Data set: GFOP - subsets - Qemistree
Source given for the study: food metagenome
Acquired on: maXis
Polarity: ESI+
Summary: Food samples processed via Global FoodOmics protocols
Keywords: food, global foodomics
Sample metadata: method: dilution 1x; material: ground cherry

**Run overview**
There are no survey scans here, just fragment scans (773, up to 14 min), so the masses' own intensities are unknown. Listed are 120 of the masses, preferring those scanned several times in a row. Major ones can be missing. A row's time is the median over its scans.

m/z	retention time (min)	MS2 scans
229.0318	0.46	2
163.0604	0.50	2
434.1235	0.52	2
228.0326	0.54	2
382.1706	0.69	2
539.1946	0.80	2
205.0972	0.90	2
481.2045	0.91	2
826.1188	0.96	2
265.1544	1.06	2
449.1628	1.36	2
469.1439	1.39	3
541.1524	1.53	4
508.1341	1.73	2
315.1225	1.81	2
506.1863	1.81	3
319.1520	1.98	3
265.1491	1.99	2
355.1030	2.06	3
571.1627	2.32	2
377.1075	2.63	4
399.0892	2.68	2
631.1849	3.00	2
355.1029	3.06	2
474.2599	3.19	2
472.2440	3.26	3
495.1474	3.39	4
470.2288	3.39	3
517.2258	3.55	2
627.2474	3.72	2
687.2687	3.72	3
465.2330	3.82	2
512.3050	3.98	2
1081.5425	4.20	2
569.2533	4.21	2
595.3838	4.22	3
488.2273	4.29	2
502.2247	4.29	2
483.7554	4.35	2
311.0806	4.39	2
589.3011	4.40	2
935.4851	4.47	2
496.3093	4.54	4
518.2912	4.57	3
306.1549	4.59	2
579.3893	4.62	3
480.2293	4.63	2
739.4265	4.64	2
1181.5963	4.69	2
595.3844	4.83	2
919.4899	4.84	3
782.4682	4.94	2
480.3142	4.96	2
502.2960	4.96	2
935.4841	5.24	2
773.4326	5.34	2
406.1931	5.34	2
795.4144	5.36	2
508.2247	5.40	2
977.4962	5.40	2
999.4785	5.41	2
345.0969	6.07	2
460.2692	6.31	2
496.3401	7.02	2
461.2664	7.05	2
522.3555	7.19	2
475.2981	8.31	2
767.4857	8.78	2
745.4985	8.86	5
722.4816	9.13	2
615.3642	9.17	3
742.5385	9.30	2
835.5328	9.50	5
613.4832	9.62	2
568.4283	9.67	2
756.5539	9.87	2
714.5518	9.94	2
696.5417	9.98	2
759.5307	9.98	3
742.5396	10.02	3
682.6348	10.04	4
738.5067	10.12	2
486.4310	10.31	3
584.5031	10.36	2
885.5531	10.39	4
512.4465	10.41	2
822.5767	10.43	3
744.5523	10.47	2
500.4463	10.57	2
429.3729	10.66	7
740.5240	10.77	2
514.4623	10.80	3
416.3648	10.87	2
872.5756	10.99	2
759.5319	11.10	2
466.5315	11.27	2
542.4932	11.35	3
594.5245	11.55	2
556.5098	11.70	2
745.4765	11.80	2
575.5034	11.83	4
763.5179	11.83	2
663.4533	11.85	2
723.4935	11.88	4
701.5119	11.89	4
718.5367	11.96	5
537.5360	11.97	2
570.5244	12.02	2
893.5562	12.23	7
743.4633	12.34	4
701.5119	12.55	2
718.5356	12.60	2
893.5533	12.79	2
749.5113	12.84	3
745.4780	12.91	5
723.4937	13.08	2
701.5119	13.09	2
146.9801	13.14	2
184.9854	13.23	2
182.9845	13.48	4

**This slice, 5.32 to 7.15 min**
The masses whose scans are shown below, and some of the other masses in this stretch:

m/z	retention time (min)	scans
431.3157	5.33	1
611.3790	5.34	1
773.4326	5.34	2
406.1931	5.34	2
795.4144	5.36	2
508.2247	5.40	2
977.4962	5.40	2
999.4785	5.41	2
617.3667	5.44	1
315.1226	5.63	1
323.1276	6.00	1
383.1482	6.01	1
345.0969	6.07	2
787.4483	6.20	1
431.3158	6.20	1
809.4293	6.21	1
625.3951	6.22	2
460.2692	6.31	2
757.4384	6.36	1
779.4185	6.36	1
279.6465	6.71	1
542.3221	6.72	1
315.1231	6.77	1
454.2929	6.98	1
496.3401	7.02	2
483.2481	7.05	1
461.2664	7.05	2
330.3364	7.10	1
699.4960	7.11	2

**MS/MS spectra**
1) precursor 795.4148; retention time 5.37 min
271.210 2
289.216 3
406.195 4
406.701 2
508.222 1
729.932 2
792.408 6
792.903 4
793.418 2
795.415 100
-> Ion formula probably C41H63O15+. A better scan would help confirm this.

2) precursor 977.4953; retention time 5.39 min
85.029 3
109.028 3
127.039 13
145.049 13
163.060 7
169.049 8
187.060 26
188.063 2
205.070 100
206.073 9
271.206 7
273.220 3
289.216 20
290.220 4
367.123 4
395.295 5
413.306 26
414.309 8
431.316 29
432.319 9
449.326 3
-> The ion is C47H77O21+. Confidence 0.98. Class: Steroids and steroid derivatives.
Peak formulas, by exact mass: 127.039: C6H7O3+ | 145.049: C6H9O4+ | 163.060: C6H11O5+ | 169.049: C8H9O4+ | 187.060: C8H11O5+ | 205.070: C8H13O6+ | 271.206: C19H27O+ | 289.216: C19H29O2+ | 395.295: C27H39O2+ | 413.306: C27H41O3+ | 431.316: C27H43O4+

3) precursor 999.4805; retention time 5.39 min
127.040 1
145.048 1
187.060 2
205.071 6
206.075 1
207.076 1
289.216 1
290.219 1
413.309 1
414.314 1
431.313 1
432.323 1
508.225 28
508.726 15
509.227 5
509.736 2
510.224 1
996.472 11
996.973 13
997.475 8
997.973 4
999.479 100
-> The ion is C47H76NaO21+. This ion alone may not settle the call.

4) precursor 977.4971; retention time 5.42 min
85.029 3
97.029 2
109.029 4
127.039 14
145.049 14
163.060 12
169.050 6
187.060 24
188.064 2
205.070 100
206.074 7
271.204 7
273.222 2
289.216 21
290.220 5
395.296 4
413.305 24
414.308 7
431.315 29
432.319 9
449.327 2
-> The ion is C47H77O21+. Confidence 0.98. Class: Steroids and steroid derivatives.
Peak formulas, by exact mass: 127.039: C6H7O3+ | 145.049: C6H9O4+ | 163.060: C6H11O5+ | 169.050: C8H9O4+ | 187.060: C8H11O5+ | 205.070: C8H13O6+ | 289.216: C19H29O2+ | 395.296: C27H39O2+ | 413.305: C27H41O3+ | 431.315: C27H43O4+

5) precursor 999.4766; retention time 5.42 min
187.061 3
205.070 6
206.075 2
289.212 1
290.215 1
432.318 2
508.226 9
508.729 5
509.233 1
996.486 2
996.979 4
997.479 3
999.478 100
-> The ion is C47H76NaO21+. This ion alone may not settle the call.

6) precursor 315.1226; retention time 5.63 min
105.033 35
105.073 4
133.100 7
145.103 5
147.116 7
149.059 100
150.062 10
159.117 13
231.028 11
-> [M+H]+ of C18H18O5; probably Diethylene glycol dibenzoate, O=C(OCCOCCOC(=O)c1ccccc1)c1ccccc1 or a near isomer. Confidence 0.87.
Peak formulas, by exact mass: 105.033: C7H5O+ | 147.116: C11H15+ (C7H4O5 lost) | 149.059: C9H9O2+ (C9H10O3 lost) | 159.117: C12H15+ (C6H4O5 lost) | 231.028: C12H7O5+ (C6H12 lost)
Candidates for C18H18O5 [M+H]+, with the chance of each: Diethylene glycol dibenzoate, O=C(OCCOCCOC(=O)c1ccccc1)c1ccccc1: 0.41 | not listed: 0.59

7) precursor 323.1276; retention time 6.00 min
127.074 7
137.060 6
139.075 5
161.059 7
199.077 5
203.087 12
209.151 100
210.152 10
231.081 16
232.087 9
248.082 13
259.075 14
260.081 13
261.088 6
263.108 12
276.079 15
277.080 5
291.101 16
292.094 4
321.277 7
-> The ion is C20H19O4+.

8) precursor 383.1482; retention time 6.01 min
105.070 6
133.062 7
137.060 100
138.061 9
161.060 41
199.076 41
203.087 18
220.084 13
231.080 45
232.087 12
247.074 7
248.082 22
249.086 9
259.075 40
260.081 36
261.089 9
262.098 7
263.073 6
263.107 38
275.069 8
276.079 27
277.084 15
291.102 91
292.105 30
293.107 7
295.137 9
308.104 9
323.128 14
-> The ion is C22H23O6+. Confidence 1.00.
Peak formulas, by exact mass: 105.070: C8H9+ | 137.060: C8H9O2+ | 161.060: C10H9O2+ | 199.076: C13H11O2+ (C9H12O4 lost) | 231.080: C17H11O+ (C5H12O5 lost) | 248.082: C17H12O2+• | 263.107: C18H15O2+ (C4H8O4 lost) | 276.079: C18H12O3+• | 291.102: C19H15O3+ (C3H8O3 lost) | 323.128: C20H19O4+ (C2H4O2 lost)

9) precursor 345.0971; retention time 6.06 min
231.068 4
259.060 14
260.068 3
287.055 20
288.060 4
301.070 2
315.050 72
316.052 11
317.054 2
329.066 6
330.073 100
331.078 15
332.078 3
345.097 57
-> [M+H]+ of C18H16O7; probably Pachypodol, COc1cc(O)c2c(=O)c(OC)c(-c3ccc(O)c(OC)c3)oc2c1 or a near isomer. Confidence 0.86. Class: Flavonoids.
Peak formulas, by exact mass: 259.060: C14H11O5+ (C4H6O2 lost) | 287.055: C15H11O6+ (C3H6O lost) | 315.050: C16H11O7+ (C2H6 lost) | 329.066: C17H13O7+ (CH4 lost) | 330.073: C17H14O7+• | 345.097: C18H17O7+ (precursor)
Candidates for C18H16O7 [M+H]+, with the chance of each: Pachypodol, COc1cc(O)c2c(=O)c(OC)c(-c3ccc(O)c(OC)c3)oc2c1: 0.50 | Ayanin, COc1cc(O)c2c(=O)c(OC)c(-c3ccc(OC)c(O)c3)oc2c1: 0.11 | not listed: 0.39

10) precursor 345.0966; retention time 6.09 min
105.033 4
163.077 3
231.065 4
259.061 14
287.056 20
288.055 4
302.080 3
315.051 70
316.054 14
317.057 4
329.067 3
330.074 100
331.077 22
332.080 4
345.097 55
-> [M+H]+ of C18H16O7; probably Pachypodol, COc1cc(O)c2c(=O)c(OC)c(-c3ccc(O)c(OC)c3)oc2c1 or a near isomer.

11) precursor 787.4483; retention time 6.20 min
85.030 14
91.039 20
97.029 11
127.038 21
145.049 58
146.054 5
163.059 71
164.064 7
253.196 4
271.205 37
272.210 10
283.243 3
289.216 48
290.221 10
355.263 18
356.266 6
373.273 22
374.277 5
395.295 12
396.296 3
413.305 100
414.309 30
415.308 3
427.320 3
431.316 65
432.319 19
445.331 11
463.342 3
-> Small ions: 97.029 C5H5O2+, 91.039 C3H7O3+.

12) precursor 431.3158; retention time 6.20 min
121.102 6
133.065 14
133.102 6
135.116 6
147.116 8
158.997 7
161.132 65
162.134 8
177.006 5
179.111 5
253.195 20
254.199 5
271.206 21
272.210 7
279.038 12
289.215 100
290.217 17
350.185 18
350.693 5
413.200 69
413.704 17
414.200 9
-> The ion is C27H43O4+. Confidence 0.95.
Peak formulas, by exact mass: 121.102: C9H13+ | 133.065: C9H9O+ | 133.102: C10H13+ | 135.116: C10H15+ | 147.116: C11H15+ | 161.132: C12H17+ | 253.195: C19H25+ (C8H18O4 lost) | 271.206: C19H27O+ (C8H16O3 lost) | 289.215: C19H29O2+ (C8H14O2 lost)

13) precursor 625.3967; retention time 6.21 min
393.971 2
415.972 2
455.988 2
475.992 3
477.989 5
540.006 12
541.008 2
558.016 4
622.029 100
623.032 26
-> Ion formula probably C34H57O10+. The call may need more than this one scan. Much of the strong signal is not assigned to this ion.

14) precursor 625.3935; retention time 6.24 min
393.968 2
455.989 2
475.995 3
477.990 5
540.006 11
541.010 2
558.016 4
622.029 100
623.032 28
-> Ion formula probably C34H57O10+. The call may need more than this one scan. Much of the strong signal is not assigned to this ion.

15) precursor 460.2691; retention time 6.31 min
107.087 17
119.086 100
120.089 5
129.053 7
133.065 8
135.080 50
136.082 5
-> Small ions: 135.080 C9H11O+, 119.086 C9H11+.

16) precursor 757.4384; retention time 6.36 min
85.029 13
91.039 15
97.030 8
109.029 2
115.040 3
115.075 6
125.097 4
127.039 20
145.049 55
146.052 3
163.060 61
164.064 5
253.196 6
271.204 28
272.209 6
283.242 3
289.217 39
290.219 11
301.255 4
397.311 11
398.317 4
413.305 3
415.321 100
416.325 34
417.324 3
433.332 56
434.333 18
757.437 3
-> The ion is C39H65O14+. Confidence 0.99.
Peak formulas, by exact mass: 85.029: C4H5O2+ | 91.039: C3H7O3+ | 115.075: C6H11O2+ | 127.039: C6H7O3+ | 145.049: C6H9O4+ | 163.060: C6H11O5+ | 289.217: C19H29O2+ | 397.311: C27H41O2+ | 415.321: C27H43O3+ | 433.332: C27H45O4+ | 757.437: C39H65O14+ (precursor)

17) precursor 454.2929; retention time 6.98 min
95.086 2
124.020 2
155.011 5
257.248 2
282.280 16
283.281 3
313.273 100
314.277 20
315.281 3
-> [M+H]+ of LPE 16:0, C21H44NO7P (rule-based lipid annotation).
Peak formulas, by exact mass: 155.011: C3H8O5P+ | 282.280: C18H36NO+ (C3H9O6P lost) | 313.273: C19H37O3+ (C2H8NO4P lost)

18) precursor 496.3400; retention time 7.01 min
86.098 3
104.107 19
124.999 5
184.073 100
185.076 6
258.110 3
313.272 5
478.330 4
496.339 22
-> [M+H]+ of LPC 16:0, C24H50NO7P (rule-based lipid annotation). Branching and the place of the chain on the backbone are not determined.
Peak formulas, by exact mass: 104.107: C5H14NO+ | 124.999: C2H6O4P+ | 184.073: C5H15NO4P+ | 313.272: C19H37O3+ (C5H14NO4P lost) | 478.330: C24H49NO6P+ (H2O lost) | 496.339: C24H51NO7P+ (precursor)

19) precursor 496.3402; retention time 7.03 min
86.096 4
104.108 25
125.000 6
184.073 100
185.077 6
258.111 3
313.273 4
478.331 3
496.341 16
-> Level 3: LPC 16:0 | C24H50NO7P | [M+H]+.
Peak formulas, by exact mass: 86.096: C5H12N+ | 104.108: C5H14NO+ | 125.000: C2H6O4P+ | 184.073: C5H15NO4P+ | 313.273: C19H37O3+ (C5H14NO4P lost) | 496.341: C24H51NO7P+ (precursor)

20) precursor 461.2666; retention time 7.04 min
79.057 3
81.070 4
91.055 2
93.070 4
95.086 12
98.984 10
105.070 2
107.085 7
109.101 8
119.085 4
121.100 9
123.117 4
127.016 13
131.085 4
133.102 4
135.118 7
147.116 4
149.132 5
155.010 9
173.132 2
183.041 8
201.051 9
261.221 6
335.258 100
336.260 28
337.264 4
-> Likely formula C23H41O7P ([M+H]+, ion C23H42O7P+). Confidence 1.00.
Peak formulas, by exact mass: 81.070: C6H9+ | 93.070: C7H9+ | 95.086: C7H11+ | 98.984: H4O4P+ | 107.085: C8H11+ | 109.101: C8H13+ | 127.016: C2H8O4P+ | 147.116: C11H15+ | 149.132: C11H17+ | 155.010: C3H8O5P+ | 183.041: C5H12O5P+ | 201.051: C5H14O6P+ | 261.221: C18H29O+ | 335.258: C21H35O3+ (C2H7O4P lost)
Candidates for C23H41O7P [M+H]+, with the chance of each: CCC=CCC=CCC=CCCCCCCCC(=O)OCC(O)COP(=O)(O)OCC: 0.44 | CCC=CCC=CCC=CCCCCCCCC(=O)OC(CO)COP(=O)(O)OCC (in silico): 0.04 | not listed: 0.52

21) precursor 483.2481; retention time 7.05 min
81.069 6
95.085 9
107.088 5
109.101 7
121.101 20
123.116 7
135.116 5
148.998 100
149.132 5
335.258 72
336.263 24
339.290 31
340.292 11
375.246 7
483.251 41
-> Elutes with scan 20, and the two masses fit one molecule, C23H41O7P, as [M+H]+ there and [M+Na]+ here. The ion is then C23H41NaO7P+.
Peak formulas, by exact mass: 81.069: C6H9+ | 95.085: C7H11+ | 109.101: C8H13+ | 121.101: C9H13+ | 123.116: C9H15+ | 148.998: C2H7NaO4P+ | 149.132: C11H17+ | 335.258: C21H35O3+ (C2H6NaO4P lost) | 339.290: C21H39O3+ (C2H2NaO4P lost) | 483.251: C23H41NaO7P+ (precursor)
Candidates for C23H41O7P [M+Na]+, with the chance of each: CCC=CCC=CCC=CCCCCCCCC(=O)OCC(O)COP(=O)(O)OCC: 0.43 | CCC=CCC=CCC=CCCCCCCCC(=O)OC(CO)COP(=O)(O)OCC (in silico): 0.03 | not listed: 0.54

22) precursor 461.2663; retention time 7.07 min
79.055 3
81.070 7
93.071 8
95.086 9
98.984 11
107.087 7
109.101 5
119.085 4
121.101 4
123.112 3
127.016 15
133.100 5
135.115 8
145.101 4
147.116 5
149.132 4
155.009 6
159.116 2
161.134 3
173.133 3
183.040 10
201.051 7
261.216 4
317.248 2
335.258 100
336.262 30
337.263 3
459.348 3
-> Likely formula C23H41O7P ([M+H]+, ion C23H42O7P+). Confidence 1.00. Class: Glycerophospholipids.
Peak formulas, by exact mass: 81.070: C6H9+ | 93.071: C7H9+ | 95.086: C7H11+ | 98.984: H4O4P+ | 109.101: C8H13+ | 127.016: C2H8O4P+ | 133.100: C10H13+ | 147.116: C11H15+ | 149.132: C11H17+ | 201.051: C5H14O6P+ | 335.258: C21H35O3+ (C2H7O4P lost)
Candidates for C23H41O7P [M+H]+, with the chance of each: CCC=CCC=CCC=CCCCCCCCC(=O)OCC(O)COP(=O)(O)OCC: 0.44 | CCC=CCC=CCC=CCCCCCCCC(=O)OC(CO)COP(=O)(O)OCC (in silico): 0.04 | not listed: 0.52

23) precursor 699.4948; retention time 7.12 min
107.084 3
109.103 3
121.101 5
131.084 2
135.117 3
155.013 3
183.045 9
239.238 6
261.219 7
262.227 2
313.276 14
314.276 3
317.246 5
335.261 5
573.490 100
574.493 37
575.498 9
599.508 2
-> The ion is C39H72O8P+.

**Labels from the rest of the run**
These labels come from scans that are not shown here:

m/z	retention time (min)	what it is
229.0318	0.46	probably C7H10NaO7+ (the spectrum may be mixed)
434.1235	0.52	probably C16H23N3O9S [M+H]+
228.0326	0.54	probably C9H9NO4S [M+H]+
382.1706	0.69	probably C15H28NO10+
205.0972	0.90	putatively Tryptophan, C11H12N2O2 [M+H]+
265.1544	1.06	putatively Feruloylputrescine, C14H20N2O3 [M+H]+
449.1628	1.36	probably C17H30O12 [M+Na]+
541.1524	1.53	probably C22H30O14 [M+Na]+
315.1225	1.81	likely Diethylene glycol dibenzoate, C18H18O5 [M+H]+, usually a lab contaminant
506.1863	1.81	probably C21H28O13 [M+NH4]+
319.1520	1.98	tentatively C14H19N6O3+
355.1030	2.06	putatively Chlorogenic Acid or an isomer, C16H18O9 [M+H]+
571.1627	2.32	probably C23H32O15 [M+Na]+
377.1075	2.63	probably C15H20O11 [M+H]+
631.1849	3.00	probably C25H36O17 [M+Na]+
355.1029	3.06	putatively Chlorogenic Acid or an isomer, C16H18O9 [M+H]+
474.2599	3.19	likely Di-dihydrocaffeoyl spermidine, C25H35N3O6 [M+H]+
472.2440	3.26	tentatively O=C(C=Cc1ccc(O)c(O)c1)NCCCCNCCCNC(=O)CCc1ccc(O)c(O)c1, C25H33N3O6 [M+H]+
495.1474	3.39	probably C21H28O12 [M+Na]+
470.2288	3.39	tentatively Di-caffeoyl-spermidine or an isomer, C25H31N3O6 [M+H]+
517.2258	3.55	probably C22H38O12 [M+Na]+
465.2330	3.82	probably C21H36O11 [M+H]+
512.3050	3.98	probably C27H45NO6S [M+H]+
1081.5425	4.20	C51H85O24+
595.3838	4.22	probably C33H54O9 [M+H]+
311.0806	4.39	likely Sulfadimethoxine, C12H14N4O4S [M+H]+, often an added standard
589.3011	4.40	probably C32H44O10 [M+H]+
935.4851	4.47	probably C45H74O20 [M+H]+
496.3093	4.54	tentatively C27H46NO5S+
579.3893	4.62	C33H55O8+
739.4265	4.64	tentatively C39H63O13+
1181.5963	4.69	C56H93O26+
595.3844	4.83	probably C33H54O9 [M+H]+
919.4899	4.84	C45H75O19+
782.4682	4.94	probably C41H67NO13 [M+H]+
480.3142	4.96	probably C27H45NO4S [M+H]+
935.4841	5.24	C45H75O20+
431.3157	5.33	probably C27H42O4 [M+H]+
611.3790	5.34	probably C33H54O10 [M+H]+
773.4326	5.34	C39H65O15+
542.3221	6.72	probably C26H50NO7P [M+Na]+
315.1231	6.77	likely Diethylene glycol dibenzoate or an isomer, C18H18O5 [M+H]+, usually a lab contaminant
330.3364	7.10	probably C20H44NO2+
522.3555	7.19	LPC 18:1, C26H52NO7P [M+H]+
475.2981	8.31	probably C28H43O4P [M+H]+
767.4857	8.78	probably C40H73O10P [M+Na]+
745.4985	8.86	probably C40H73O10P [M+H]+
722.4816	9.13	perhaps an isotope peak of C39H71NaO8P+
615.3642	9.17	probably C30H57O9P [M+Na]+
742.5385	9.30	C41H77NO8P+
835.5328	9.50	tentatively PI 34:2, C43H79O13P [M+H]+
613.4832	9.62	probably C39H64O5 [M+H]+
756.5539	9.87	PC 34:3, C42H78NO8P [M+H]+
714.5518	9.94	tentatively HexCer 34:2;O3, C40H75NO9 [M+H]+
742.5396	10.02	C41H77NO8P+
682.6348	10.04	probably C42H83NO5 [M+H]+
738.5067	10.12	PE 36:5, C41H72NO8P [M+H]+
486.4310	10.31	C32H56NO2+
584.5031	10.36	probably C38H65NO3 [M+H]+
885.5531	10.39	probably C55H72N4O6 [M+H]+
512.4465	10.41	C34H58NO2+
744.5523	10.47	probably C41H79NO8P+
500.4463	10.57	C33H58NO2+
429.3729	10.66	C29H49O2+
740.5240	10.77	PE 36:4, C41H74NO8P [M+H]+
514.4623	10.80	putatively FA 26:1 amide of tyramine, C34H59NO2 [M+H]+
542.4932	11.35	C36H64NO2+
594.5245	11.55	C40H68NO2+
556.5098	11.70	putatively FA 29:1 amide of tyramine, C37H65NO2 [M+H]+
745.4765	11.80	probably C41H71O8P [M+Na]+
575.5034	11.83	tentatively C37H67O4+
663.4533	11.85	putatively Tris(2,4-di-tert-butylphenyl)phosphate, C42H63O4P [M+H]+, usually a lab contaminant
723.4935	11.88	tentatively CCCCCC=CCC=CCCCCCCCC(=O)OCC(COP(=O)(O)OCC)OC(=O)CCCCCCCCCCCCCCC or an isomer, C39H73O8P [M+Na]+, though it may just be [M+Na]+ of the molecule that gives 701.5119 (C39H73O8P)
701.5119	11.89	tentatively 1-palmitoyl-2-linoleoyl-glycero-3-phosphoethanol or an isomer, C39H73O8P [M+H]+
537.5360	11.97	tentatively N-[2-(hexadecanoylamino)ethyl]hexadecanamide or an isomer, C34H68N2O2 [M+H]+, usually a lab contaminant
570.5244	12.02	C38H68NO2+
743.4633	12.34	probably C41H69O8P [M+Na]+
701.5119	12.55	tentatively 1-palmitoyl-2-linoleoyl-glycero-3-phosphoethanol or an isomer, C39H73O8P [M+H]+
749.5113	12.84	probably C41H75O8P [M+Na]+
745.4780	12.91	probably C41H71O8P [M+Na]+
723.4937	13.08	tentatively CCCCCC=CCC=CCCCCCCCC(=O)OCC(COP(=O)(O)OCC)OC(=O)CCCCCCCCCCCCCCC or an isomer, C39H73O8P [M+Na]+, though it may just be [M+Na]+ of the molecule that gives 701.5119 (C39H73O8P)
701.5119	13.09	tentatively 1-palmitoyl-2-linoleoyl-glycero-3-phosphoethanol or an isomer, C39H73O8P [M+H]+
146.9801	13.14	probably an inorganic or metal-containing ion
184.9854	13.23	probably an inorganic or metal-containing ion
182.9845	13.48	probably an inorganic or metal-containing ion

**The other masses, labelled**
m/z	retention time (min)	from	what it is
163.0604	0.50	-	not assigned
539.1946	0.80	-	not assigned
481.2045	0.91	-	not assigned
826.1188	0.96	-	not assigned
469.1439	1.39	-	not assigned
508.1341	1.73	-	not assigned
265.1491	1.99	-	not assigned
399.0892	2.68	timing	probably [M+Na]+ of the molecule that gives 377.1075 (C15H20O11)
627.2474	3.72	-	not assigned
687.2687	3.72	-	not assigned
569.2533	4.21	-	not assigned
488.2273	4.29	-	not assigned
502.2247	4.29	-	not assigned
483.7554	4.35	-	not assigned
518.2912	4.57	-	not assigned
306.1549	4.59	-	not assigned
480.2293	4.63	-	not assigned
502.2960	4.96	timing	probably [M+Na]+ of the molecule that gives 480.3142 (C27H45NO4S)
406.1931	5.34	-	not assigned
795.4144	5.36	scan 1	tentatively C41H63O15+
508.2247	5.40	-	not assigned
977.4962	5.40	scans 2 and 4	C47H77O21+
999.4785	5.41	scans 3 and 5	probably C47H76NaO21+
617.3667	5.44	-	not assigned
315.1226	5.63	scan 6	likely Diethylene glycol dibenzoate or an isomer, C18H18O5 [M+H]+, usually a lab contaminant
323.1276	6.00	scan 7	probably C20H19O4+
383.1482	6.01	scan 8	C22H23O6+
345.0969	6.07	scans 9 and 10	likely Pachypodol or an isomer, C18H16O7 [M+H]+
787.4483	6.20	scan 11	not assigned
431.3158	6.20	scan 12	C27H43O4+
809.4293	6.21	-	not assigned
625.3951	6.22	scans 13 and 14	tentatively C34H57O10+ (the spectrum may be mixed)
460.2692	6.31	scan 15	not assigned
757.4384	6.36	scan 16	C39H65O14+
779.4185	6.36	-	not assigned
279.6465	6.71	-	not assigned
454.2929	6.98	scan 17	LPE 16:0, C21H44NO7P [M+H]+
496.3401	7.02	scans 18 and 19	LPC 16:0, C24H50NO7P [M+H]+
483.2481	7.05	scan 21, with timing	probably [M+Na]+ of the molecule that gives 461.2664 (C23H41O7P)
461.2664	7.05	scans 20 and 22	probably C23H41O7P [M+H]+
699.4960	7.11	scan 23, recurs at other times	probably C39H72O8P+ (perhaps background, or a peak's tail)
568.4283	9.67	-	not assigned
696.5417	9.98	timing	probably [M+H-H2O]+ of the molecule that gives 714.5518 (tentatively HexCer 34:2;O3)
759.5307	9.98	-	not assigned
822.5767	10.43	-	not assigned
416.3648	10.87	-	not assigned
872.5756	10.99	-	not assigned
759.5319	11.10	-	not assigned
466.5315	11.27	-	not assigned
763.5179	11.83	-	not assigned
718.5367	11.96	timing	probably [M+NH4]+ of the molecule that gives 701.5119 (C39H73O8P)
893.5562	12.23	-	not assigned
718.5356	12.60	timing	probably [M+NH4]+ of the molecule that gives 701.5119 (C39H73O8P)
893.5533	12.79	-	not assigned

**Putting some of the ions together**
- At 2.63 min, 2 masses probably come from one molecule, C15H20O11: 377.1075 [M+H]+ and 399.0892 [M+Na]+.
- At 4.96 min, 2 masses probably come from one molecule, C27H45NO4S: 480.3142 [M+H]+ and 502.2960 [M+Na]+.
- At 7.05 min, 2 masses probably come from one molecule, C23H41O7P: 461.2664 [M+H]+ and 483.2481 [M+Na]+.
- At 9.94 min, 2 masses probably come from one molecule, tentatively HexCer 34:2;O3 (C40H75NO9): 714.5518 [M+H]+ and 696.5417 [M+H-H2O]+.
- At 11.89 min, 2 masses probably come from one molecule, tentatively 1-palmitoyl-2-linoleoyl-glycero-3-phosphoethanol or an isomer (C39H73O8P): 701.5119 [M+H]+ and 718.5367 [M+NH4]+.
- At 12.55 min, 2 masses probably come from one molecule, tentatively 1-palmitoyl-2-linoleoyl-glycero-3-phosphoethanol or an isomer (C39H73O8P): 701.5119 [M+H]+ and 718.5356 [M+NH4]+.